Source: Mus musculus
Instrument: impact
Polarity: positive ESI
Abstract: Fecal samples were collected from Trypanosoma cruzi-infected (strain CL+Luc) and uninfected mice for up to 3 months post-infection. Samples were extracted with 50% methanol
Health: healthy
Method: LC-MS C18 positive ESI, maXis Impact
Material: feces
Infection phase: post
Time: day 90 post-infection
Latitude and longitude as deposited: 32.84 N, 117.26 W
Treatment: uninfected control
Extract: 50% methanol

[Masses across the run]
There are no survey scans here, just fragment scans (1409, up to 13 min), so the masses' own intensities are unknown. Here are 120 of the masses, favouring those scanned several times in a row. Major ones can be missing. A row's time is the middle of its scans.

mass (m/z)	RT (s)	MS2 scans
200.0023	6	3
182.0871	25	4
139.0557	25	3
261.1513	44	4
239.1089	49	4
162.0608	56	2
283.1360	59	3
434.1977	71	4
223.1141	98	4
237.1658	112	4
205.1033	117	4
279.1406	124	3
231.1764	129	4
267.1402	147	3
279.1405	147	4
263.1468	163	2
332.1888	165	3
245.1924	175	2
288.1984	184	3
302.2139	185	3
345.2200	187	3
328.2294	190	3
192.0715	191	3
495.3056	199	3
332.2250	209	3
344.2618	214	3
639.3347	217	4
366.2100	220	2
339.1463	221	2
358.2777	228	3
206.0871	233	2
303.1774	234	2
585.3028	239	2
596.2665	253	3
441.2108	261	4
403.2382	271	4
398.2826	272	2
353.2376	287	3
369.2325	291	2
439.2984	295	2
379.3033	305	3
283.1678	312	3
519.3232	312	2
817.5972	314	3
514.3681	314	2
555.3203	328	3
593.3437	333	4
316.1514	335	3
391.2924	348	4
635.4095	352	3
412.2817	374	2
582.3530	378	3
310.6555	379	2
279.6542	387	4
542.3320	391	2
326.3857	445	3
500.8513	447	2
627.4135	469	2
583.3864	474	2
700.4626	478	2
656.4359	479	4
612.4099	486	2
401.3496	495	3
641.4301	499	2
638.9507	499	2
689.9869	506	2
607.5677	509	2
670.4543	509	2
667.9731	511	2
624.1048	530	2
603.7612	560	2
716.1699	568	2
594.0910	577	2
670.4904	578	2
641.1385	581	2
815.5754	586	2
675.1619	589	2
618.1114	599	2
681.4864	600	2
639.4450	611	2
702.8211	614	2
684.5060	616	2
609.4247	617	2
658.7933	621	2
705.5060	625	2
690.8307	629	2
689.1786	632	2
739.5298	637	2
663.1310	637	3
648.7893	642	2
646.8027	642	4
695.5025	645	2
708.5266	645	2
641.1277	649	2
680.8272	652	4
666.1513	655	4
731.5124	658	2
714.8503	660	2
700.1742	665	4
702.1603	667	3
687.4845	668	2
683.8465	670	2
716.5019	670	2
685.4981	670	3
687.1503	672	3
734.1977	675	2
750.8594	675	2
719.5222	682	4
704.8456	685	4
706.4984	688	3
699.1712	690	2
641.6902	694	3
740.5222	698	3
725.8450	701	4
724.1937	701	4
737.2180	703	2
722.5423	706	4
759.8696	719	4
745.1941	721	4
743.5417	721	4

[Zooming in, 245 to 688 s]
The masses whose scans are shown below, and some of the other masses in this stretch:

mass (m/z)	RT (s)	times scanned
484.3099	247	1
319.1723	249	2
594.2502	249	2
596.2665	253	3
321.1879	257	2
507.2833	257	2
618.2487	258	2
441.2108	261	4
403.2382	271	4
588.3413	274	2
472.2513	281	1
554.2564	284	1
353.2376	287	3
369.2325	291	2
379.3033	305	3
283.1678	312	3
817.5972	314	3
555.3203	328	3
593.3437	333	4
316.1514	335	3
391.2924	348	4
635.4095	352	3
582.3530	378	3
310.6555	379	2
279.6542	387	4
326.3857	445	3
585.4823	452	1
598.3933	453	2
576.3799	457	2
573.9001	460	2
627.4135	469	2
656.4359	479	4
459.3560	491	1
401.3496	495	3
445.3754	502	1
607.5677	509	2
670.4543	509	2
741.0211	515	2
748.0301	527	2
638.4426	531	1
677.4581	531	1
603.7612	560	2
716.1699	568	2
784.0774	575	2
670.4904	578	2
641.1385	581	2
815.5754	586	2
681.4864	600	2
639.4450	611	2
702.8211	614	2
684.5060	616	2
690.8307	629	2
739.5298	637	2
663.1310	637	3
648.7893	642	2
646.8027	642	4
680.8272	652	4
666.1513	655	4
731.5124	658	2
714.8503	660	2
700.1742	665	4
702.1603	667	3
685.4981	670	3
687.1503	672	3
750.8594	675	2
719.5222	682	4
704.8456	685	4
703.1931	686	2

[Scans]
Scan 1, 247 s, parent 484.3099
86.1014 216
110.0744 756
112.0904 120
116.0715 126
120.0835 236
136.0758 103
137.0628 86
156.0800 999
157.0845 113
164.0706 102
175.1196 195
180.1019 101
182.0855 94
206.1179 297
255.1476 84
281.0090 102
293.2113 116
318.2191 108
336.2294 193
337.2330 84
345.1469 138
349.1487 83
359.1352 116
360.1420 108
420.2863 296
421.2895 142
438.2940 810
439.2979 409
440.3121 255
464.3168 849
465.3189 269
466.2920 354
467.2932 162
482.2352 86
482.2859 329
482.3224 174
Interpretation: Formula: undetermined. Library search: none.

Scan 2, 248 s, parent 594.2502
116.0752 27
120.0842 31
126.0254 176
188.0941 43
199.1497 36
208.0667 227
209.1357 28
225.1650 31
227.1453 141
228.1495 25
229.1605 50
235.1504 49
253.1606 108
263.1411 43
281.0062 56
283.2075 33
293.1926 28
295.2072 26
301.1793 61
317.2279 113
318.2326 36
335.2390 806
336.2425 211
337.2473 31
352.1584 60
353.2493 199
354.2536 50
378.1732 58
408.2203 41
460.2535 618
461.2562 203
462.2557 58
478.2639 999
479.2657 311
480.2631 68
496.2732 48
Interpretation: Likely formula C26H43NO10S2 ([M+H]+, ion C26H44NO10S2+). (p = 0.84). Likely class: Steroids and steroid derivatives.
Peak assignments: 188.0941 = C8H14NO4+; 208.0667 = C7H14NO4S+; 227.1453 = C16H19O+; 229.1605 = C16H21O+; 235.1504 = C18H19+; 253.1606 = C18H21O+; 301.1793 = C19H25O3+; 317.2279 = C24H29+; 335.2390 = C24H31O+; 352.1584 = C18H26NO4S+; 353.2493 = C24H33O2+

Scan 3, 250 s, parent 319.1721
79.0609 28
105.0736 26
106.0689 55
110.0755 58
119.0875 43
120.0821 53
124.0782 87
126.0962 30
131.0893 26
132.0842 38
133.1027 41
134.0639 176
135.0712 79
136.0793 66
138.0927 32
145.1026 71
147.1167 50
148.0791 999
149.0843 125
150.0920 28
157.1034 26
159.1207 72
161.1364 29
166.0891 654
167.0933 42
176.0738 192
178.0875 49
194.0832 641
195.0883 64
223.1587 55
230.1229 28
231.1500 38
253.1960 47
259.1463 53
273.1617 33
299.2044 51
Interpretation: Formula: undetermined. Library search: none.

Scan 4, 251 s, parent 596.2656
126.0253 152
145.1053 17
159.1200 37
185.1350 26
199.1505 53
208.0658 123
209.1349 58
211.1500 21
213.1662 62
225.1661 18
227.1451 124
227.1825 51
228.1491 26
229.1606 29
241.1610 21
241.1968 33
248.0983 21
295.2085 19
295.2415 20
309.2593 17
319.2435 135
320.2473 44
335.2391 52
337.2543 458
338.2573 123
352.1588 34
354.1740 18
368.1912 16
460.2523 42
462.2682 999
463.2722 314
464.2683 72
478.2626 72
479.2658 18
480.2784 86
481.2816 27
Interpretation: Tentatively 3-Sulfocholyltaurine, CC(CCC(=O)NCCS(=O)(=O)O)C1CCC2C3C(O)CC4CC(OS(=O)(=O)O)CCC4(C)C3CC(O)C12C or a related isomer (C26H45NO10S2, [M+H]+). (p = 0.53).
Peak assignments: 199.1505 = C15H19+; 208.0658 = C7H14NO4S+; 209.1349 = C16H17+; 213.1662 = C16H21+; 227.1451 = C16H19O+; 319.2435 = C24H31+; 335.2391 = C24H31O+; 337.2543 = C24H33O+
Candidates for C26H45NO10S2 [M+H]+, with the chance of each: 3-Sulfocholyltaurine, CC(CCC(=O)NCCS(=O)(=O)O)C1CCC2C3C(O)CC4CC(OS(=O)(=O)O)CCC4(C)C3CC(O)C12C, p=40%; CC(CCC(=O)NCCS(=O)(=O)O)C1CCC2C3C(OS(=O)(=O)O)CC4CC(O)CCC4(C)C3CC(O)C12C, p=13%; CC(CCC(=O)NCCS(=O)(=O)O)C1CCC2C3C(OS(=O)(=O)O)C(O)C4CC(O)CCC4(C)C3CCC12C, p=6%; something else, p=41%

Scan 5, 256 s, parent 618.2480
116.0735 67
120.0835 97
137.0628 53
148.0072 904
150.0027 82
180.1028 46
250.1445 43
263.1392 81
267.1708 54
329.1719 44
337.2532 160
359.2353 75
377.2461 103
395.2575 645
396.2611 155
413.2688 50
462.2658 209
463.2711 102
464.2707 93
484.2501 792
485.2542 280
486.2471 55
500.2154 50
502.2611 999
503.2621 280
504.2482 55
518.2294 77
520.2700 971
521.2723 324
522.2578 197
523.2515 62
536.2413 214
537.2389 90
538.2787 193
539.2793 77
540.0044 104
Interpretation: Tentatively 3-Sulfocholyltaurine, CC(CCC(=O)NCCS(=O)(=O)O)C1CCC2C3C(O)CC4CC(OS(=O)(=O)O)CCC4(C)C3CC(O)C12C or a related isomer (C26H45NO10S2, [M+Na]+). (p = 0.51). Likely class: Steroids and steroid derivatives.
Peak assignments: 120.0835 = C5H14NS+; 137.0628 = C5H13O2S+; 148.0072 = C4H6NO3S+; 180.1028 = C10H14NO2+; 329.1719 = C18H26NaO4+; 523.2515 = C25H40NaO10+ loss of CH5NS2; 536.2413 = C24H42NO8S2+ loss of C2H3NaO2
Candidates for C26H45NO10S2 [M+Na]+, with the chance of each: 3-Sulfocholyltaurine, CC(CCC(=O)NCCS(=O)(=O)O)C1CCC2C3C(O)CC4CC(OS(=O)(=O)O)CCC4(C)C3CC(O)C12C, p=13%; CC(CCC(=O)NCCS(=O)(=O)O)C1CCC2C3C(OS(=O)(=O)O)CC4CC(O)CCC4(C)C3CC(O)C12C, p=9%; CC(CCC(=O)NCCS(=O)(=O)O)C1CCC2C3C(OS(=O)(=O)O)C(O)C4CC(O)CCC4(C)C3CCC12C, p=7%; something else, p=71%

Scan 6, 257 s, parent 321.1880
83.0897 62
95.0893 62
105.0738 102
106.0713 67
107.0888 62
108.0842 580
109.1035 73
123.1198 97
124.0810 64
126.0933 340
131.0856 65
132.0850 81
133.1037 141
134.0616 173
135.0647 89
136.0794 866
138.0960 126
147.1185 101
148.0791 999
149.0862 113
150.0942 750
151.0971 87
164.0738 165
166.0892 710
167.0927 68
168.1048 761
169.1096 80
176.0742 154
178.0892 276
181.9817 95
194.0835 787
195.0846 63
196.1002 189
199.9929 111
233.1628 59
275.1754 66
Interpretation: Formula: undetermined. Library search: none.

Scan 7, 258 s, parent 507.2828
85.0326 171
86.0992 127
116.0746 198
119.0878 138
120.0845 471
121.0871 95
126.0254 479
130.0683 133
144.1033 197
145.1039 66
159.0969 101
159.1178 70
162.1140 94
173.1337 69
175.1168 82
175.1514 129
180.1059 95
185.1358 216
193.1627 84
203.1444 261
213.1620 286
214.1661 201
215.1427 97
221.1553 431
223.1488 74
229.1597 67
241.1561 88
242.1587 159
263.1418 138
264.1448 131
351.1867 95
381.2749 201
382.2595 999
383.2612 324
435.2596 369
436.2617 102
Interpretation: Formula: undetermined. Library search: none.

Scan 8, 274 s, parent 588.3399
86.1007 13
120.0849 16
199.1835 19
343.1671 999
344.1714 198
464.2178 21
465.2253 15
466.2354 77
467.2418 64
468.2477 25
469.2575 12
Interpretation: Formula candidates: C29H50NO11+ 0.27. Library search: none.

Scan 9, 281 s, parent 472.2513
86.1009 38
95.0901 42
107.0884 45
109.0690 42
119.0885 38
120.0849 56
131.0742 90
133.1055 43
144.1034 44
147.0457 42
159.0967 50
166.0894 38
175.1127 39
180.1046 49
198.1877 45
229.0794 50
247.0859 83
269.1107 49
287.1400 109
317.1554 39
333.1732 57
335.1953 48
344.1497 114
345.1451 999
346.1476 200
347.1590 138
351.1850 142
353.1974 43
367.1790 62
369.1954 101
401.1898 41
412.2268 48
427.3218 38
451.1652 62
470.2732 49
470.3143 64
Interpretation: Best ion formula, uncertain: C25H34N3O6+. A better scan would help confirm this. (p = 0.52).
Peak assignments: 144.1034 = C7H14NO2+; 147.0457 = C9H7O2+; 180.1046 = C10H14NO2+; 198.1877 = C12H24NO+; 229.0794 = C16H9N2+; 287.1400 = C16H19N2O3+ loss of C9H15NO3; 333.1732 = C19H25O5+ loss of C6H9N3O; 344.1497 = C19H22NO5+ loss of C6H12N2O; 345.1451 = C18H21N2O5+ loss of C7H13NO; 347.1590 = C18H23N2O5+ loss of C7H11NO; 353.1974 = C19H29O6+ loss of C6H5N3; 401.1898 = C25H25N2O3+; 412.2268 = C23H30N3O4+ loss of C2H4O2

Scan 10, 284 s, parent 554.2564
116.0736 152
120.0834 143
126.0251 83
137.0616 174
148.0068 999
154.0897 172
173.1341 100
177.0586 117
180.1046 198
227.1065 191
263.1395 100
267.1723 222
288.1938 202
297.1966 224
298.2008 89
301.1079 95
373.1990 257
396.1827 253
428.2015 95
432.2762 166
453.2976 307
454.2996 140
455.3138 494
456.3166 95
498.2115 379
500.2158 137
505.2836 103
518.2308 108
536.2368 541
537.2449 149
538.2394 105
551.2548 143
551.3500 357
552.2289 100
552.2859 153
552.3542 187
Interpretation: Tentatively Taurocholic acid, CC(CCC(=O)NCCS(=O)(=O)O)C1CCC2C3C(O)CC4CC(O)CCC4(C)C3CC(O)C12C or a related isomer (C26H45NO7S, [M+K]+). This ion alone may not settle the call. (p = 0.50).
Peak assignments: 120.0834 = C5H14NS+; 137.0616 = C8H9O2+; 148.0068 = C4H6NO3S+; 173.1341 = C13H17+; 177.0586 = C7H13O3S+; 180.1046 = C10H14NO2+; 267.1723 = C14H28KO2+

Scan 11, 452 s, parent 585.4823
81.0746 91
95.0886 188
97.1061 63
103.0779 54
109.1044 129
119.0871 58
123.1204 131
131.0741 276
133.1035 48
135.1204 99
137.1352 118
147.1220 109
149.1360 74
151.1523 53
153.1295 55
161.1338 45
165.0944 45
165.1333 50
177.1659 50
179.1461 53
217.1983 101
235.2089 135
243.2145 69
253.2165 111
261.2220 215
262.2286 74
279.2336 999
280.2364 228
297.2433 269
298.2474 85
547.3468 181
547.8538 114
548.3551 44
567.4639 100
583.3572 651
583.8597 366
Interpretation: Formula: undetermined. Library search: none.

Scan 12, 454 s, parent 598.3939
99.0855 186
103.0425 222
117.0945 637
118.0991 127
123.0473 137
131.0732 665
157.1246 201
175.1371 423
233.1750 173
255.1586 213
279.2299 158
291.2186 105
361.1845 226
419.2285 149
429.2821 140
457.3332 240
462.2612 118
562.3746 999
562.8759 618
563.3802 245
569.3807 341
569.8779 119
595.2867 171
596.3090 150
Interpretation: Mass differences fit 2 H2O to 562.3746. Formula: undetermined. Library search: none.

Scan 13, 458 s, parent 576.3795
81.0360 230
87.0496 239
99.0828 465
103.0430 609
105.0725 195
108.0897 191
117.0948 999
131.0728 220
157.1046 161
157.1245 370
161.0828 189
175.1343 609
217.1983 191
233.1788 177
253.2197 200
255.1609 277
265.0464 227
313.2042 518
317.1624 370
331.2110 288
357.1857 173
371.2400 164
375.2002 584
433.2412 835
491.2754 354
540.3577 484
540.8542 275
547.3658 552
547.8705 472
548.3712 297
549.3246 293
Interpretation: Mass differences fit 2 H2O to 540.3577. Formula: undetermined. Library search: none.

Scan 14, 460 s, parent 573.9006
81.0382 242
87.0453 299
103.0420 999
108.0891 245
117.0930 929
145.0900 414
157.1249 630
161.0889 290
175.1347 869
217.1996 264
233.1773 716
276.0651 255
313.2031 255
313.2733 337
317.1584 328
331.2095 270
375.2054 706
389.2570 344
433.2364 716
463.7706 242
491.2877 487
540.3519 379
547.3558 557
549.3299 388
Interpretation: Formula: undetermined. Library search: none.

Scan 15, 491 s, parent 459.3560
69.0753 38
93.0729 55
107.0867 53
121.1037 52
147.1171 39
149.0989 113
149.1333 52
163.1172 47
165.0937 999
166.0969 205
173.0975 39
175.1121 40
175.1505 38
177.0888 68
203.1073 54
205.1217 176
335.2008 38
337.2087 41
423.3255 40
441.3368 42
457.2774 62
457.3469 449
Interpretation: Formula: undetermined. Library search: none.

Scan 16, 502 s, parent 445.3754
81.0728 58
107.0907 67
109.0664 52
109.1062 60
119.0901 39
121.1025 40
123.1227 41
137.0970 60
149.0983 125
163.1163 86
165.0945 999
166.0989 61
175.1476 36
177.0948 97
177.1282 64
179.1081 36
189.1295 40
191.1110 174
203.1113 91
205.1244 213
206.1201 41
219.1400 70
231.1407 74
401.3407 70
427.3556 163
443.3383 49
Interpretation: Formula candidates: C26H53O3S+ 0.09. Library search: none.

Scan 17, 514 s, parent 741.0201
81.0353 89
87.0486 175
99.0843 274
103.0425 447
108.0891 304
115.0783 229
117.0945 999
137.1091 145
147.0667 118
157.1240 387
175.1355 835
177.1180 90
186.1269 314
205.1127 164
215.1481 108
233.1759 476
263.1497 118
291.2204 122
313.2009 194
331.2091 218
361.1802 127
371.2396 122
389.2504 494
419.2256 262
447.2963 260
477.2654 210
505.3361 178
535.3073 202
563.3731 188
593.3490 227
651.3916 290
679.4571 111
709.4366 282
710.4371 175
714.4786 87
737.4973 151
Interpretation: Formula: undetermined. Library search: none.

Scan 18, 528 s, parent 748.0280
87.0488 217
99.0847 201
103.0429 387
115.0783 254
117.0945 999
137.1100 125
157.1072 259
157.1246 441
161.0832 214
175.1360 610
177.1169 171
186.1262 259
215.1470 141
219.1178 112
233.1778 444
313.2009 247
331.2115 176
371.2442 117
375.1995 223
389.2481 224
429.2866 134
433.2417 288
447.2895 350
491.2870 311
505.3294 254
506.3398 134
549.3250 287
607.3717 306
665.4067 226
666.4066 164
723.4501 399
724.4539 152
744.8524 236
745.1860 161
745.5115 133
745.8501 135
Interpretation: Formula: undetermined. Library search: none.

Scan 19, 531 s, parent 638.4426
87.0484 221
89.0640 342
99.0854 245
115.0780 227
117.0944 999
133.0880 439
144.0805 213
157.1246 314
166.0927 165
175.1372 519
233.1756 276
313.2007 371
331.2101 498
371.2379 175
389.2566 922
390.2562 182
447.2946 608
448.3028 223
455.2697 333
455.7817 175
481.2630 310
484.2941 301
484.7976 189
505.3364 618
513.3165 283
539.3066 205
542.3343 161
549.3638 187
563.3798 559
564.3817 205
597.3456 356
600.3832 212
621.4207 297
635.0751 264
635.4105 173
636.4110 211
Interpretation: Mass differences fit NH3 to 621.4207. Formula: undetermined. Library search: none.

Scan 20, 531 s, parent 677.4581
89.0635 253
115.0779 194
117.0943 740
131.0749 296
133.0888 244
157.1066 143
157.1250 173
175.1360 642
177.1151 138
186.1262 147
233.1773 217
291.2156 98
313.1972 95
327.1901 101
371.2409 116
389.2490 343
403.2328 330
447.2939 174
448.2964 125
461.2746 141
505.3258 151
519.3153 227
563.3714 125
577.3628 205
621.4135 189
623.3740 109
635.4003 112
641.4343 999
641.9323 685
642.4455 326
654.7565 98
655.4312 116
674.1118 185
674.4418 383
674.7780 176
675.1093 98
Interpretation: Mass differences fit 2 H2O to 641.4343. Formula: undetermined. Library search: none.

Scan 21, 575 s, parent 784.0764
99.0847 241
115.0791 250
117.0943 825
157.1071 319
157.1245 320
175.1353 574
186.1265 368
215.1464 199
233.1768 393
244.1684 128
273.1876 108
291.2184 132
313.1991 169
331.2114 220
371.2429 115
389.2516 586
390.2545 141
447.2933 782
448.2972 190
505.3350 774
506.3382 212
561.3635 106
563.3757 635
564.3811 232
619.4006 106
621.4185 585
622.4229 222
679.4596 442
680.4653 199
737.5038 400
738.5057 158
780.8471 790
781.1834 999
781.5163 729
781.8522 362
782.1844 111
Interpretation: Formula: undetermined. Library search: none.

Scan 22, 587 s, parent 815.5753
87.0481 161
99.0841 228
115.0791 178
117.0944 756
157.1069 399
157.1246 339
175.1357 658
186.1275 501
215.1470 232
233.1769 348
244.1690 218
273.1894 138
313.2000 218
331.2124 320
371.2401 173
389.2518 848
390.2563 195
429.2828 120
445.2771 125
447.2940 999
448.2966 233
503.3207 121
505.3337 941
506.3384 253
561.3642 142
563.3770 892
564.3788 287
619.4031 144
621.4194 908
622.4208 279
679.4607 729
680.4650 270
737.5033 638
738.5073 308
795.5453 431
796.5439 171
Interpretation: Formula: undetermined. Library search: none.

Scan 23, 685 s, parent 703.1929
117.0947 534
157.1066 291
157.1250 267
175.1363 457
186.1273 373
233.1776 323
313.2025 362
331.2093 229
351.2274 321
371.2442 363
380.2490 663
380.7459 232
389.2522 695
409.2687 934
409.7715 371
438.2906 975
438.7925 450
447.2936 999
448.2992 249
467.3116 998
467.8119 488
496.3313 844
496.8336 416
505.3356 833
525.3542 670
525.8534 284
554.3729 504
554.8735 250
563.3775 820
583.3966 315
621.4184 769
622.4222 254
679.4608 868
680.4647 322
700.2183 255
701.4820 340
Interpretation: Formula: undetermined. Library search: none.

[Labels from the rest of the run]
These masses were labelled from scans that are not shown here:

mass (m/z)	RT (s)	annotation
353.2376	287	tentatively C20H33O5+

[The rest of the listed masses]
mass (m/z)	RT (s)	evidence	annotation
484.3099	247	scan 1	no label
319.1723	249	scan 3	no label
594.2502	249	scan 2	probably C26H43NO10S2 [M+H]+
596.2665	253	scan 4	tentatively 3-Sulfocholyltaurine or an isomer, C26H45NO10S2 [M+H]+
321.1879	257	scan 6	no label
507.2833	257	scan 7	no label
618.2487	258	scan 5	tentatively 3-Sulfocholyltaurine or an isomer, C26H45NO10S2 [M+Na]+
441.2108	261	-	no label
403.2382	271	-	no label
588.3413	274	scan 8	no label
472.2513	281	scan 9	tentatively C25H34N3O6+
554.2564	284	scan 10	tentatively Taurocholic acid or an isomer, C26H45NO7S [M+K]+
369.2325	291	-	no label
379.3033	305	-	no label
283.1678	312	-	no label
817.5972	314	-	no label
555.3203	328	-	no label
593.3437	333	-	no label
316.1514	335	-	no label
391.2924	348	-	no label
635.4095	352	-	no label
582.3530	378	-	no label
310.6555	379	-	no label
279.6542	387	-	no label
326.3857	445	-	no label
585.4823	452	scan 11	no label
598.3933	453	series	probably a PEG-type polymer or detergent, one of a series with steps of C2H4O
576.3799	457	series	probably a PEG-type polymer or detergent, one of a series with steps of C2H4O
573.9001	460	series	probably a PEG-type polymer or detergent, one of a series with steps of C2H4O
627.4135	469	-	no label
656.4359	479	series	probably a PEG-type polymer or detergent, one of a series with steps of C2H4O
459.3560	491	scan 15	no label
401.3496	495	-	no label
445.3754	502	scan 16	no label
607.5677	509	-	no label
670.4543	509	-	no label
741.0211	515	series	probably a PEG-type polymer or detergent, one of a series with steps of C2H4O
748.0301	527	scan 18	no label
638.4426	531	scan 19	no label
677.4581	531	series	probably a PEG-type polymer or detergent, one of a series with steps of C2H4O
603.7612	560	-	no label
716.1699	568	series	probably a PEG-type polymer or detergent, one of a series with steps of C2H4O
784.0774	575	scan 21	no label
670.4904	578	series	probably a PEG-type polymer or detergent, one of a series with steps of C2H4O
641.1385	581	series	probably a PEG-type polymer or detergent, one of a series with steps of C2H4O
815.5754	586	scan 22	no label
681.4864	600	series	probably a PEG-type polymer or detergent, one of a series with steps of C2H4O
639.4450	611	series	probably a PEG-type polymer or detergent, one of a series with steps of C2H4O
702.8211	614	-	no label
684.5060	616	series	probably a PEG-type polymer or detergent, one of a series with steps of C2H4O
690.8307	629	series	probably a PEG-type polymer or detergent, one of a series with steps of C2H4O
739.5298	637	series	probably a PEG-type polymer or detergent, one of a series with steps of C2H4O
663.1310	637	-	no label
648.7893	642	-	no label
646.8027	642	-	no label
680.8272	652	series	probably a PEG-type polymer or detergent, one of a series with steps of C2H4O
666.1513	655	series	probably a PEG-type polymer or detergent, one of a series with steps of C2H4O
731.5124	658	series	probably a PEG-type polymer or detergent, one of a series with steps of C2H4O
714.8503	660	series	probably a PEG-type polymer or detergent, one of a series with steps of C2H4O
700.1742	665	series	probably a PEG-type polymer or detergent, one of a series with steps of C2H4O
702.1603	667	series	probably a PEG-type polymer or detergent, one of a series with steps of C2H4O
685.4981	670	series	probably a PEG-type polymer or detergent, one of a series with steps of C2H4O
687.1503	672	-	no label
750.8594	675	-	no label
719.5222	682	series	probably a PEG-type polymer or detergent, one of a series with steps of C2H4O
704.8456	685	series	probably a PEG-type polymer or detergent, one of a series with steps of C2H4O
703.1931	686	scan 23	no label